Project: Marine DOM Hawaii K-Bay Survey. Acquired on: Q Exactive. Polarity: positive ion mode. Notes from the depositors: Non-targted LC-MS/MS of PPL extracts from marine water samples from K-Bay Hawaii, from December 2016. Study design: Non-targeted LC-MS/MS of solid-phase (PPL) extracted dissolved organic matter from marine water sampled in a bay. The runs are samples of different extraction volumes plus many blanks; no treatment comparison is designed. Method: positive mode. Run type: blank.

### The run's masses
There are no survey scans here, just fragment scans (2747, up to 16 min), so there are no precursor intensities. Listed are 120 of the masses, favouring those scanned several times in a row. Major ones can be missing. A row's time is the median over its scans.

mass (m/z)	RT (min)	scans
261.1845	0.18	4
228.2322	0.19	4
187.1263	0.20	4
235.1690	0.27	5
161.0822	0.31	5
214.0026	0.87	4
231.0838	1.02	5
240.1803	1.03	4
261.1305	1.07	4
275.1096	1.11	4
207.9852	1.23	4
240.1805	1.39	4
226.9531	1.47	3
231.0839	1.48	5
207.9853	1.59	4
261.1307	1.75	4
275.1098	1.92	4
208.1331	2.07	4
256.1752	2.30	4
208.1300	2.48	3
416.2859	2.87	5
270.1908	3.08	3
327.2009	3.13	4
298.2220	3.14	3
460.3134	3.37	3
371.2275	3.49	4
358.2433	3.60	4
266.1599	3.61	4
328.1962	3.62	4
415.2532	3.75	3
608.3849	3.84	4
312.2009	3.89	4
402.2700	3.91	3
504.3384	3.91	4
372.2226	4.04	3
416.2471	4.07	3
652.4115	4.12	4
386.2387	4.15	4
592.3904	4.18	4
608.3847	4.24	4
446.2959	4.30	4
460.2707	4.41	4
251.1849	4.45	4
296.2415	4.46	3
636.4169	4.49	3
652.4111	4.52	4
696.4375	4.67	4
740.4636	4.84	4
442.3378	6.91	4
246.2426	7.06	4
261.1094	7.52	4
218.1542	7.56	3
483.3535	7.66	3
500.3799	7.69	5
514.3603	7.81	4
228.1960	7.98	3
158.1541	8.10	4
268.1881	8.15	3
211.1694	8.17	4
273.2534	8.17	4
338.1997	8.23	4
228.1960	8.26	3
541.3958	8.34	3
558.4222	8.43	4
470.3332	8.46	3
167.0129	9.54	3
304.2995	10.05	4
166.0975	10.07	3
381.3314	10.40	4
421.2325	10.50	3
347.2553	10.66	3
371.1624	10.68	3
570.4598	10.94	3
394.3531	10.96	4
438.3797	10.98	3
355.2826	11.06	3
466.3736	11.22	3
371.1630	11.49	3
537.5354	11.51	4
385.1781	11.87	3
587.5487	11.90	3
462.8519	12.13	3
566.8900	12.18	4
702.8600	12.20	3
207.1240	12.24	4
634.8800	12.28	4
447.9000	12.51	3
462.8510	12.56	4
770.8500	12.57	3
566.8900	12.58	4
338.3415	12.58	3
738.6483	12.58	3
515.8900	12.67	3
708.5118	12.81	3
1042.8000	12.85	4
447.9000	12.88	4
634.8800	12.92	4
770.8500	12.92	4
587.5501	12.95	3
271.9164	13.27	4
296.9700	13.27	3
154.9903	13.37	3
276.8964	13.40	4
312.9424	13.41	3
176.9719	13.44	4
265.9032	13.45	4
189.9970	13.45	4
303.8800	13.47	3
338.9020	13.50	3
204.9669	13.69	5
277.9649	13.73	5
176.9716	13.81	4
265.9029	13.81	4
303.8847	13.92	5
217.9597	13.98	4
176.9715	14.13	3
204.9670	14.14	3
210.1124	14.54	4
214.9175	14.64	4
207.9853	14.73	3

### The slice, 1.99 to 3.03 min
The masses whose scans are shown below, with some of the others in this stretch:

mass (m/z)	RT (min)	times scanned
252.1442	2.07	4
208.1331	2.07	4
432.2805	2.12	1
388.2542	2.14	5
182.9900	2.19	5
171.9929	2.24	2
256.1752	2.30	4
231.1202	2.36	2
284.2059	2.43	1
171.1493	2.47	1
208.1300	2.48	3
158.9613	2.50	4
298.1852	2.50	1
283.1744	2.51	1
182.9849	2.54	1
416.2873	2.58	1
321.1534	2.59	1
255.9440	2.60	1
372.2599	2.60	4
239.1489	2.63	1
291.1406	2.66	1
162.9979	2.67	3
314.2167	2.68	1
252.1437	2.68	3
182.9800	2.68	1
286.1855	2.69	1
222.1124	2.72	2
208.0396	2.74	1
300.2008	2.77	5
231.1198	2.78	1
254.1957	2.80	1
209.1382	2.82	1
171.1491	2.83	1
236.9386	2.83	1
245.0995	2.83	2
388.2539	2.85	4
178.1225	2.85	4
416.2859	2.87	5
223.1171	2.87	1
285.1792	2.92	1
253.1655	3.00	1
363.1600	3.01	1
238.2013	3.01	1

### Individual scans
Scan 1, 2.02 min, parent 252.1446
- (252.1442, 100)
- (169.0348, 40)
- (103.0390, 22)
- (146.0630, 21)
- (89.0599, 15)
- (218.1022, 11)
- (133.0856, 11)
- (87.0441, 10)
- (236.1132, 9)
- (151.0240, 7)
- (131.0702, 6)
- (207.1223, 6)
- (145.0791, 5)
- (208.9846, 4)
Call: Neutral losses: CH3NO to 207.1223. By mass alone: 131.0702 C6H11O3+, 103.0390 C4H7O3+, 89.0599 C4H9O2+, 87.0441 C4H7O2+. Often a marker: 89.0599 (polyethylene glycol unit); isomers are possible.

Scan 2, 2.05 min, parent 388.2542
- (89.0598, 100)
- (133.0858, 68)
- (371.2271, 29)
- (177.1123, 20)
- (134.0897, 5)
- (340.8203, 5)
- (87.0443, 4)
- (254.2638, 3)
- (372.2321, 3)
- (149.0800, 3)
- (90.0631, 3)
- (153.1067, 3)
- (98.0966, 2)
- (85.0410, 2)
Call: Likely Octaethylene glycol, OCCOCCOCCOCCOCCOCCOCCOCCO (C16H34O9, [M+NH4]+). Likely class: Organooxygen compounds.
Fragment ions:
87.0443 C4H7O2+
89.0598 C4H9O2+ (*CCOCCO)
133.0858 C6H13O3+ (*CCOCCOCCO)
177.1123 C8H17O4+ (*CCOCCOCCOCCO)
371.2271 C16H35O9+ (loss of NH3)
Candidates for C16H34O9 [M+NH4]+, with the chance of each:
Octaethylene glycol, OCCOCCOCCOCCOCCOCCOCCOCCO (90%)
something else (10%)

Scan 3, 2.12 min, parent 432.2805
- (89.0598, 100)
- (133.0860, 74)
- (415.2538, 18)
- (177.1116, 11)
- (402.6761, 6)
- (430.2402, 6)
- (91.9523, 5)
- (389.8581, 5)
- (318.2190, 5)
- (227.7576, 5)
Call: Likely Nonaethylene glycol, OCCOCCOCCOCCOCCOCCOCCOCCOCCO (C18H38O10, [M+NH4]+). Likely class: Organooxygen compounds.
Fragment ions:
89.0598 C4H9O2+ (*CCOCCO)
133.0860 C6H13O3+ (*CCOCCOCCO)
177.1116 C8H17O4+ (*CCOCCOCCOCCO)
415.2538 C18H39O10+ (loss of NH3)
Candidates for C18H38O10 [M+NH4]+, with the chance of each:
Nonaethylene glycol, OCCOCCOCCOCCOCCOCCOCCOCCOCCO (86%)
something else (14%)

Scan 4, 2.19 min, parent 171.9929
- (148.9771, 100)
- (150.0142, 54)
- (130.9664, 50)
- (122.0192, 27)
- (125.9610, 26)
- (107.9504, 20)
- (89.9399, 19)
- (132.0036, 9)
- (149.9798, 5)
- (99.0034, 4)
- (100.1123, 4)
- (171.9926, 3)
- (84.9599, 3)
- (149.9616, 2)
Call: Reads as inorganic or metal-containing ion.

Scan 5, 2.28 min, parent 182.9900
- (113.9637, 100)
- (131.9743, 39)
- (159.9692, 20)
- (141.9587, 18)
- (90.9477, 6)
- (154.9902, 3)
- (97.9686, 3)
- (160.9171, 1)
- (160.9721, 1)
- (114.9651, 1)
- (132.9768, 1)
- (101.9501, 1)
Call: Reads as inorganic or metal-containing ion.

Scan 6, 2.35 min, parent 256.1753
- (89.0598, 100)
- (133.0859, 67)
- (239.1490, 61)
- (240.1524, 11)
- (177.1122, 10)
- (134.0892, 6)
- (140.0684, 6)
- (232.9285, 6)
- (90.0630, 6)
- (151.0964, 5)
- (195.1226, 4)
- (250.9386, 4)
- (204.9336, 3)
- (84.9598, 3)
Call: Likely pentaethylene glycol, OCCOCCOCCOCCOCCO (C10H22O6, [M+NH4]+). Likely class: Organooxygen compounds.
Fragment ions:
89.0598 C4H9O2+ (*CCOCCO)
133.0859 C6H13O3+ (*CCOCCOCCO)
151.0964 C6H15O4+ (*OCCOCCOCCO)
177.1122 C8H17O4+ (*CCOCCOCCOCCO)
195.1226 C8H19O5+ (*OCCOCCOCCOCCO)
239.1490 C10H23O6+ (loss of NH3)
Candidates for C10H22O6 [M+NH4]+, with the chance of each:
pentaethylene glycol, OCCOCCOCCOCCOCCO (90%)
something else (10%)

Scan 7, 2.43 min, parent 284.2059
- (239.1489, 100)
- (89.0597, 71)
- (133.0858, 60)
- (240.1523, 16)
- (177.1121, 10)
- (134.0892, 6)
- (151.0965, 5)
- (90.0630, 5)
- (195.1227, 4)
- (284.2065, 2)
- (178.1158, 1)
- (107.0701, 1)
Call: Tentatively 3,6,9,12,15-Pentaoxaheptadecan-1-ol, CCOCCOCCOCCOCCOCCO (C12H26O6, [M+NH4]+). Likely class: Organooxygen compounds.
Fragment ions:
89.0597 C4H9O2+
133.0858 C6H13O3+
151.0965 C6H15O4+ (loss of C6H15NO2)
195.1227 C8H19O5+ (loss of C4H11NO)
239.1489 C10H23O6+ (loss of C2H7N)
284.2065 C12H30NO6+ (precursor)
Candidates for C12H26O6 [M+NH4]+, with the chance of each:
3,6,9,12,15-Pentaoxaheptadecan-1-ol, CCOCCOCCOCCOCCOCCO (55%)
something else (45%)

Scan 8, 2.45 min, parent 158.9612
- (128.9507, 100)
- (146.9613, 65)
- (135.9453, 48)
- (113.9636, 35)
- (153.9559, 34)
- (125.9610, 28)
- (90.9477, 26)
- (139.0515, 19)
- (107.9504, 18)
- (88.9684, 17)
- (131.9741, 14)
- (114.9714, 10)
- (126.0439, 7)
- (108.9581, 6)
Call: Reads as inorganic or metal-containing ion.

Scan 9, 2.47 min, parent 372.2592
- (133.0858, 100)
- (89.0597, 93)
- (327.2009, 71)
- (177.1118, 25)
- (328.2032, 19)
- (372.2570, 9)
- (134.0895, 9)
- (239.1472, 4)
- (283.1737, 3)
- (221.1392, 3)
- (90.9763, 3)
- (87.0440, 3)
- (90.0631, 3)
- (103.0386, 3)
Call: Likely formula C16H34O8 ([M+NH4]+, ion C16H38NO8+). Likely class: Organooxygen compounds.
Fragment ions:
89.0597 C4H9O2+
133.0858 C6H13O3+
177.1118 C8H17O4+
327.2009 C14H31O8+ (loss of C2H7N)
372.2570 C16H38NO8+ (precursor)

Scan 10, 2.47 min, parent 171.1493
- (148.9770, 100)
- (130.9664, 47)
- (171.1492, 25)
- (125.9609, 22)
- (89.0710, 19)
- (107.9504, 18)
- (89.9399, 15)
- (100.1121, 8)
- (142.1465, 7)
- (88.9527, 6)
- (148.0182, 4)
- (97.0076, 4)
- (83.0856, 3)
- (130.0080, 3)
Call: Tentative composition C9H19N2O+. Some main peaks are unassigned, so the spectrum may be mixed.

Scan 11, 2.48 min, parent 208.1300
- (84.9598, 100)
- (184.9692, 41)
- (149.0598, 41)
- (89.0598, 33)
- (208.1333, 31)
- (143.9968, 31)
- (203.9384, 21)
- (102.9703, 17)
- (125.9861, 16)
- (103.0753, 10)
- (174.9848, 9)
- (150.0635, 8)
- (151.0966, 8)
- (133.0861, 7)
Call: By mass alone: 133.0861 C6H13O3+, 103.0753 C5H11O2+, 89.0598 C4H9O2+. Often a marker: 89.0598 (polyethylene glycol unit); isomers are possible.

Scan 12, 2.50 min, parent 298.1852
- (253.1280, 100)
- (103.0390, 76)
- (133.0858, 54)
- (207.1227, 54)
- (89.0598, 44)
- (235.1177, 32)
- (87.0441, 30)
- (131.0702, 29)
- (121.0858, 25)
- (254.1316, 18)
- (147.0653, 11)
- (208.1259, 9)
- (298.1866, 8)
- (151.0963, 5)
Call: Likely formula C12H24O7 ([M+NH4]+, ion C12H28NO7+). Likely class: Carboxylic acids and derivatives.
Fragment ions:
87.0441 C4H7O2+
89.0598 C4H9O2+
103.0390 C4H7O3+
121.0858 C5H13O3+ (loss of C7H15NO4)
131.0702 C6H11O3+
133.0858 C6H13O3+ (loss of C6H15NO4)
147.0653 C6H11O4+
151.0963 C6H15O4+ (loss of C6H13NO3)
207.1227 C9H19O5+ (loss of C3H9NO2)
235.1177 C10H19O6+
253.1280 C10H21O7+ (loss of C2H7N)
298.1866 C12H28NO7+ (precursor)
Candidates for C12H24O7 [M+NH4]+, with the chance of each:
CCOC(=O)COCCOCCOCCOCCO (48%)
something else (52%)

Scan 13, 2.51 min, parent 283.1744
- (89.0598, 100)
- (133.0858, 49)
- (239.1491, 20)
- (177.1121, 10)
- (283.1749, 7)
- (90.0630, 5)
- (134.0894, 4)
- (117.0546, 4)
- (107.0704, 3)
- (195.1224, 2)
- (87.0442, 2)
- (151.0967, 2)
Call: Neutral formula C12H26O7 ([M+H]+); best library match Hexaethylene glycol, SMILES OCCOCCOCCOCCOCCOCCO. Belongs to Organic oxygen compounds / Organooxygen compounds.
Fragment ions:
87.0442 C4H7O2+
89.0598 C4H9O2+ (*CCOCCO)
133.0858 C6H13O3+ (*CCOCCOCCO)
151.0967 C6H15O4+ (*OCCOCCOCCO)
177.1121 C8H17O4+ (*CCOCCOCCOCCO)
195.1224 C8H19O5+ (*OCCOCCOCCOCCO)
239.1491 C10H23O6+ (loss of C2H4O)
283.1749 C12H27O7+ (precursor)

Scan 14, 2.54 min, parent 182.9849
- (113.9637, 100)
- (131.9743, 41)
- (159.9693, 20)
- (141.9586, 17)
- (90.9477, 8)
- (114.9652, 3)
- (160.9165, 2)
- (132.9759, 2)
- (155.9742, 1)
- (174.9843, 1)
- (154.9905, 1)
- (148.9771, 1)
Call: Reads as inorganic or metal-containing ion.

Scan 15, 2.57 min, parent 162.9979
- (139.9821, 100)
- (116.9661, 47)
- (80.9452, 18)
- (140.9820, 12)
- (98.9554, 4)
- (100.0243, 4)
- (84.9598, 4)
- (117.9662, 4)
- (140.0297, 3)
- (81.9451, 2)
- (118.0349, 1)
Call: Reads as inorganic or metal-containing ion.

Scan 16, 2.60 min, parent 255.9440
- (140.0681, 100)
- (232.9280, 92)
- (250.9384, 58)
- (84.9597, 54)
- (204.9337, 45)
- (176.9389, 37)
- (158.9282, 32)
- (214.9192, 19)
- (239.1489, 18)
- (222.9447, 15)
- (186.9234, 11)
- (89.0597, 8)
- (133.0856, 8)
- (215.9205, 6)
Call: Reads as inorganic or metal-containing ion.

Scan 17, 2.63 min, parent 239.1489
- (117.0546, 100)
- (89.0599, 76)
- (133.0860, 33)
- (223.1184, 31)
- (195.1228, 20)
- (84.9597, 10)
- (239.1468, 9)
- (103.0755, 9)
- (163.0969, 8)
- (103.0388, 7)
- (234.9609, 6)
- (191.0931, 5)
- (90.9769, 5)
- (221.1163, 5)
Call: Likely pentaethylene glycol, OCCOCCOCCOCCOCCO (C10H22O6, [M+H]+). Likely class: Organooxygen compounds.
Fragment ions:
89.0599 C4H9O2+ (*CCOCCO)
103.0388 C4H7O3+
103.0755 C5H11O2+ (loss of C5H12O4)
117.0546 C5H9O3+
133.0860 C6H13O3+ (*CCOCCOCCO)
163.0969 C7H15O4+ (*COCCOCCOCCO)
195.1228 C8H19O5+ (loss of C2H4O)
223.1184 C9H19O6+ (loss of CH4)
239.1468 C10H23O6+ (precursor)
Candidates for C10H22O6 [M+H]+, with the chance of each:
pentaethylene glycol, OCCOCCOCCOCCOCCO (80%)
something else (20%)

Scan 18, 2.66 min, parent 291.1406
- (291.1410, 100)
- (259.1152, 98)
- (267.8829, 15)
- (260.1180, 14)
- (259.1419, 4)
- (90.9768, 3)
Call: Tentative composition C11H24NaO7+. This ion alone may not settle the call.
Fragment ions:
259.1152 C10H20NaO6+ (loss of CH4O)
291.1410 C11H24NaO7+ (precursor)

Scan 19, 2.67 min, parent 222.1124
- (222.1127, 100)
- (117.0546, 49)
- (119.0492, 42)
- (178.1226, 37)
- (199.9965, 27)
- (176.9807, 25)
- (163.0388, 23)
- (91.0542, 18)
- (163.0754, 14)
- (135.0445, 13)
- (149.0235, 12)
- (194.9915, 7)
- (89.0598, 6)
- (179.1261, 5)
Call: Tentative composition C12H16NO3+.
Fragment ions:
91.0542 C7H7+ (loss of C5H9NO3)
117.0546 C5H9O3+ (loss of C7H7N)
119.0492 C8H7O+ (loss of C4H9NO2)
135.0445 C8H7O2+ (loss of C4H9NO)
149.0235 C8H5O3+ (loss of C4H11N)
163.0388 C9H7O3+ (loss of C3H9N)
163.0754 C10H11O2+ (loss of C2H5NO)
178.1226 C11H16NO+ (loss of CO2)
222.1127 C12H16NO3+ (precursor)

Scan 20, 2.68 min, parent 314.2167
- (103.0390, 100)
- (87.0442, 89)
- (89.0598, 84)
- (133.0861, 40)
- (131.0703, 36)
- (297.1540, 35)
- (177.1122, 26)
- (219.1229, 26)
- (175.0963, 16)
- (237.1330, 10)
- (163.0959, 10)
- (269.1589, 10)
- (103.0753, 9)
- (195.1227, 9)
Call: Tentative composition C13H32NO7+.
Fragment ions:
87.0442 C4H7O2+
89.0598 C4H9O2+
103.0390 C4H7O3+
103.0753 C5H11O2+
131.0703 C6H11O3+
133.0861 C6H13O3+
163.0959 C7H15O4+
195.1227 C8H19O5+ (loss of C5H13NO2)
219.1229 C10H19O5+
237.1330 C10H21O6+
269.1589 C11H25O7+ (loss of C2H7N)

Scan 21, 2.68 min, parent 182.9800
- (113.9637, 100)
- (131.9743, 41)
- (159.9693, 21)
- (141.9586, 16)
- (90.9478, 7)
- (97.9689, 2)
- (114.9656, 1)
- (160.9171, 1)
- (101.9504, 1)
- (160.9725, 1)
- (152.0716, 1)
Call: Reads as inorganic or metal-containing ion.

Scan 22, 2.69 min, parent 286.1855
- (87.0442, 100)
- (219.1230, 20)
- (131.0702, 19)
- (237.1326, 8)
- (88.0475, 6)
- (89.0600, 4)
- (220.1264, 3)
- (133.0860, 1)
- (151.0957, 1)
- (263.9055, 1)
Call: Likely formula C11H24O7 ([M+NH4]+, ion C11H28NO7+).
Fragment ions:
87.0442 C4H7O2+
131.0702 C6H11O3+
219.1230 C10H19O5+
237.1326 C10H21O6+
Candidates for C11H24O7 [M+NH4]+, with the chance of each:
COC(O)COCCOCCOCCOCCO (15%)
something else (85%)

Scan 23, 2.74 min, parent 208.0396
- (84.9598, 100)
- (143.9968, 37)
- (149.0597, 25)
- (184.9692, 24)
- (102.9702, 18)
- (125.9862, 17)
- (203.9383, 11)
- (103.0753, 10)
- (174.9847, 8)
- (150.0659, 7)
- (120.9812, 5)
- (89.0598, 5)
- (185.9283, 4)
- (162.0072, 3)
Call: Reads as inorganic or metal-containing ion. This scan alone may not settle the call.

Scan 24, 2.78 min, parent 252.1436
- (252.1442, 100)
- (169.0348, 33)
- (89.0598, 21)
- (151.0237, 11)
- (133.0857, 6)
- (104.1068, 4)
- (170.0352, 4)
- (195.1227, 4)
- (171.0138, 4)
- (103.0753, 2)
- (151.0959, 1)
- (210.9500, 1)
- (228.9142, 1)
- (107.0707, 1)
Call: By mass alone: 104.1068 C5H14NO+, 103.0753 C5H11O2+, 89.0598 C4H9O2+. Often a marker: 89.0598 (polyethylene glycol unit); isomers are possible.

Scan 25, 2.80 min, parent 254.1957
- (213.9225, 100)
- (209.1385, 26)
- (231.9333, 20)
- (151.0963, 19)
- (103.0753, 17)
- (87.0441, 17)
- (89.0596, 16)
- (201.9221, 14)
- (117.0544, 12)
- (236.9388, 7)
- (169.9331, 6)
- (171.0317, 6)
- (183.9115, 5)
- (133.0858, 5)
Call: Tentative composition C11H28NO5+.

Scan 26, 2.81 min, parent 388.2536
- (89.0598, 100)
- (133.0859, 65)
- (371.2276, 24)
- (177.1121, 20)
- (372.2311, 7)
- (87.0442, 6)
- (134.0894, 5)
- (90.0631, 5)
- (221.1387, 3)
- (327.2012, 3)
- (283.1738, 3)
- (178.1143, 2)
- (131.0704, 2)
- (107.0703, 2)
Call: [M+NH4]+ of C16H34O9: Octaethylene glycol, OCCOCCOCCOCCOCCOCCOCCOCCO. Likely class: Organooxygen compounds.
Fragment ions:
87.0442 C4H7O2+
89.0598 C4H9O2+ (*CCOCCO)
133.0859 C6H13O3+ (*CCOCCOCCO)
177.1121 C8H17O4+ (*CCOCCOCCOCCO)
371.2276 C16H35O9+ (loss of NH3)
Candidates for C16H34O9 [M+NH4]+, with the chance of each:
Octaethylene glycol, OCCOCCOCCOCCOCCOCCOCCOCCO (90%)
something else (10%)

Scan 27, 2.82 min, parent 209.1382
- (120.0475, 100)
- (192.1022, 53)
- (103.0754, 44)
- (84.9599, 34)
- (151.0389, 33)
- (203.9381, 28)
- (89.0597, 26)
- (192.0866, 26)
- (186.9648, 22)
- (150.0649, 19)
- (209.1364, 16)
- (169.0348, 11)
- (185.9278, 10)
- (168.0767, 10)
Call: Tentative composition C9H21O5+. Some main peaks are unassigned, so the spectrum may be mixed.

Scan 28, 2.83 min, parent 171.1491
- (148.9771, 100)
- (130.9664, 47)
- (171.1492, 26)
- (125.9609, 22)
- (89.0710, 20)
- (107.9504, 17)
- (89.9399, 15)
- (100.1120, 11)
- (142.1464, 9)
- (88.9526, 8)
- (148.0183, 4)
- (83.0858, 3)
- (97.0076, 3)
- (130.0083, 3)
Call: Tentative composition C9H19N2O+. Some main peaks are unassigned, so the spectrum may be mixed.

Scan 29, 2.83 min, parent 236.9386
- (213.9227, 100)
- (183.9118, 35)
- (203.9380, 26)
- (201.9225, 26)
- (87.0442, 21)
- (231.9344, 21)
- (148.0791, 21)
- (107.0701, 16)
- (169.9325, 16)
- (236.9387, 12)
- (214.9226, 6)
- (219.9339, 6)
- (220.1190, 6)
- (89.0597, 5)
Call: Reads as inorganic or metal-containing ion.

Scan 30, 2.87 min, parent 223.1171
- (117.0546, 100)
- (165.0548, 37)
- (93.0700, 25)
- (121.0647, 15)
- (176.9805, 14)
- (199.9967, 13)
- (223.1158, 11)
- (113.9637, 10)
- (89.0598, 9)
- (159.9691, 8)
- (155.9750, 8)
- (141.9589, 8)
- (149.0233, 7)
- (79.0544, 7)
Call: Tentative composition C9H19O6+. This spectrum alone may not be enough to confirm it.
Fragment ions:
79.0544 C6H7+
89.0598 C4H9O2+ (loss of C5H10O4)
93.0700 C7H9+
117.0546 C5H9O3+ (loss of C4H10O3)
121.0647 C8H9O+
223.1158 C9H19O6+ (precursor)

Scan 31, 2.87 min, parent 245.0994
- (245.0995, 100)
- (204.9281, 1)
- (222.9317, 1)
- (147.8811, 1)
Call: Tentative composition C9H18NaO6+. This ion alone may not settle the call.

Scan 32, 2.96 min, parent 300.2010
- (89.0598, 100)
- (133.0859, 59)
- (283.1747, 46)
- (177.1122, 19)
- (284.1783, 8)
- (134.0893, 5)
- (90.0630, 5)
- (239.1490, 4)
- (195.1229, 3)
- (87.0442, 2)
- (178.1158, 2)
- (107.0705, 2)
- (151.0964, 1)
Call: [M+NH4]+ of C12H26O7: Hexaethylene glycol, OCCOCCOCCOCCOCCOCCO. Likely class: Organooxygen compounds.
Fragment ions:
89.0598 C4H9O2+ (*CCOCCO)
133.0859 C6H13O3+ (*CCOCCOCCO)
283.1747 C12H27O7+ (loss of NH3)
Candidates for C12H26O7 [M+NH4]+, with the chance of each:
Hexaethylene glycol, OCCOCCOCCOCCOCCOCCO (94%)
something else (6%)

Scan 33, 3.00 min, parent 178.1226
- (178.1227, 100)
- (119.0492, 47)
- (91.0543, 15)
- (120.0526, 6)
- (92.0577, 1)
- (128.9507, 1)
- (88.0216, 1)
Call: The ion is C11H16NO+.
Fragment ions:
91.0543 C7H7+ (loss of C4H9NO)
119.0492 C8H7O+ (loss of C3H9N)
178.1227 C11H16NO+ (precursor)

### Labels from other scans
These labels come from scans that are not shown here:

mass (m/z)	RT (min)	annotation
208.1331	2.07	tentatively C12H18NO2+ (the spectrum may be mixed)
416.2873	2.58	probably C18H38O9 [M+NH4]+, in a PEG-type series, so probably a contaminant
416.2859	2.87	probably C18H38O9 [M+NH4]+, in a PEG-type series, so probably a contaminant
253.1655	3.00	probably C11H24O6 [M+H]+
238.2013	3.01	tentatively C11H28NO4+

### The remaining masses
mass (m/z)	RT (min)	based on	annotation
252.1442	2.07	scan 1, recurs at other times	unassigned (perhaps background, or a peak's tail)
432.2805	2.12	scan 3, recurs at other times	likely Nonaethylene glycol, C18H38O10 [M+NH4]+, usually a lab contaminant (perhaps background, or a peak's tail)
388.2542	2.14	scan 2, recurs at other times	likely Octaethylene glycol, C16H34O9 [M+NH4]+, usually a lab contaminant (perhaps background, or a peak's tail)
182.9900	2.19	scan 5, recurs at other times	probably an inorganic or metal-containing ion (perhaps background, or a peak's tail)
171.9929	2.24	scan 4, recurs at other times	probably an inorganic or metal-containing ion (perhaps background, or a peak's tail)
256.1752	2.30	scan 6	likely pentaethylene glycol, C10H22O6 [M+NH4]+, usually a lab contaminant
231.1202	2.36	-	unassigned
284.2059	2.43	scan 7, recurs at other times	tentatively 3,6,9,12,15-Pentaoxaheptadecan-1-ol, C12H26O6 [M+NH4]+, usually a lab contaminant (perhaps background, or a peak's tail)
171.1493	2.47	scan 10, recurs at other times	tentatively C9H19N2O+ (the spectrum may be mixed) (perhaps background, or a peak's tail)
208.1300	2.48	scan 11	unassigned
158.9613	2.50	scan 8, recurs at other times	probably an inorganic or metal-containing ion (perhaps background, or a peak's tail)
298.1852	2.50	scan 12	probably C12H24O7 [M+NH4]+
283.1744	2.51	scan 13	putatively Hexaethylene glycol, C12H26O7 [M+H]+, usually a lab contaminant
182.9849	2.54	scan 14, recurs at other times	probably an inorganic or metal-containing ion (perhaps background, or a peak's tail)
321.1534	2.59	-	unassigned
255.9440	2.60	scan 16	probably an inorganic or metal-containing ion
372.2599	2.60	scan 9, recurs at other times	probably C16H34O8 [M+NH4]+ (perhaps background, or a peak's tail)
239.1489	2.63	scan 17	likely pentaethylene glycol, C10H22O6 [M+H]+, usually a lab contaminant
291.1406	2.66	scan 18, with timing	probably [M+Na]+ of the molecule that gives 286.1855 (C11H24O7)
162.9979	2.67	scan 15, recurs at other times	probably an inorganic or metal-containing ion (perhaps background, or a peak's tail)
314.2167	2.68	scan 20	tentatively C13H32NO7+, in a PEG-type series, so probably a contaminant
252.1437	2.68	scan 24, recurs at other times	unassigned (perhaps background, or a peak's tail)
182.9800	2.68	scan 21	probably an inorganic or metal-containing ion
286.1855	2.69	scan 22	probably C11H24O7 [M+NH4]+
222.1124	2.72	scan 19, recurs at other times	tentatively C12H16NO3+ (perhaps background, or a peak's tail)
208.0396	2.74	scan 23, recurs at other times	probably an inorganic or metal-containing ion (perhaps background, or a peak's tail)
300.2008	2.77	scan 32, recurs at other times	Hexaethylene glycol, C12H26O7 [M+NH4]+, usually a lab contaminant (perhaps background, or a peak's tail)
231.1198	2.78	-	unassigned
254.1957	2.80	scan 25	tentatively C11H28NO5+
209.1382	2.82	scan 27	tentatively C9H21O5+ (the spectrum may be mixed)
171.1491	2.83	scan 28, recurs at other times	tentatively C9H19N2O+ (the spectrum may be mixed) (perhaps background, or a peak's tail)
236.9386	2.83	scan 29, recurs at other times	probably an inorganic or metal-containing ion (perhaps background, or a peak's tail)
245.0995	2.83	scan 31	tentatively C9H18NaO6+
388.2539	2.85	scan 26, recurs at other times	Octaethylene glycol, C16H34O9 [M+NH4]+, usually a lab contaminant (perhaps background, or a peak's tail)
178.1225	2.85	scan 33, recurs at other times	C11H16NO+ (perhaps background, or a peak's tail)
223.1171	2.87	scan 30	tentatively C9H19O6+
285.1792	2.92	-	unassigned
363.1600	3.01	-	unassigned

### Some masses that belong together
- At 2.69 min, 2 masses probably come from one molecule, C11H24O7: 286.1855 [M+NH4]+ and 291.1406 [M+Na]+.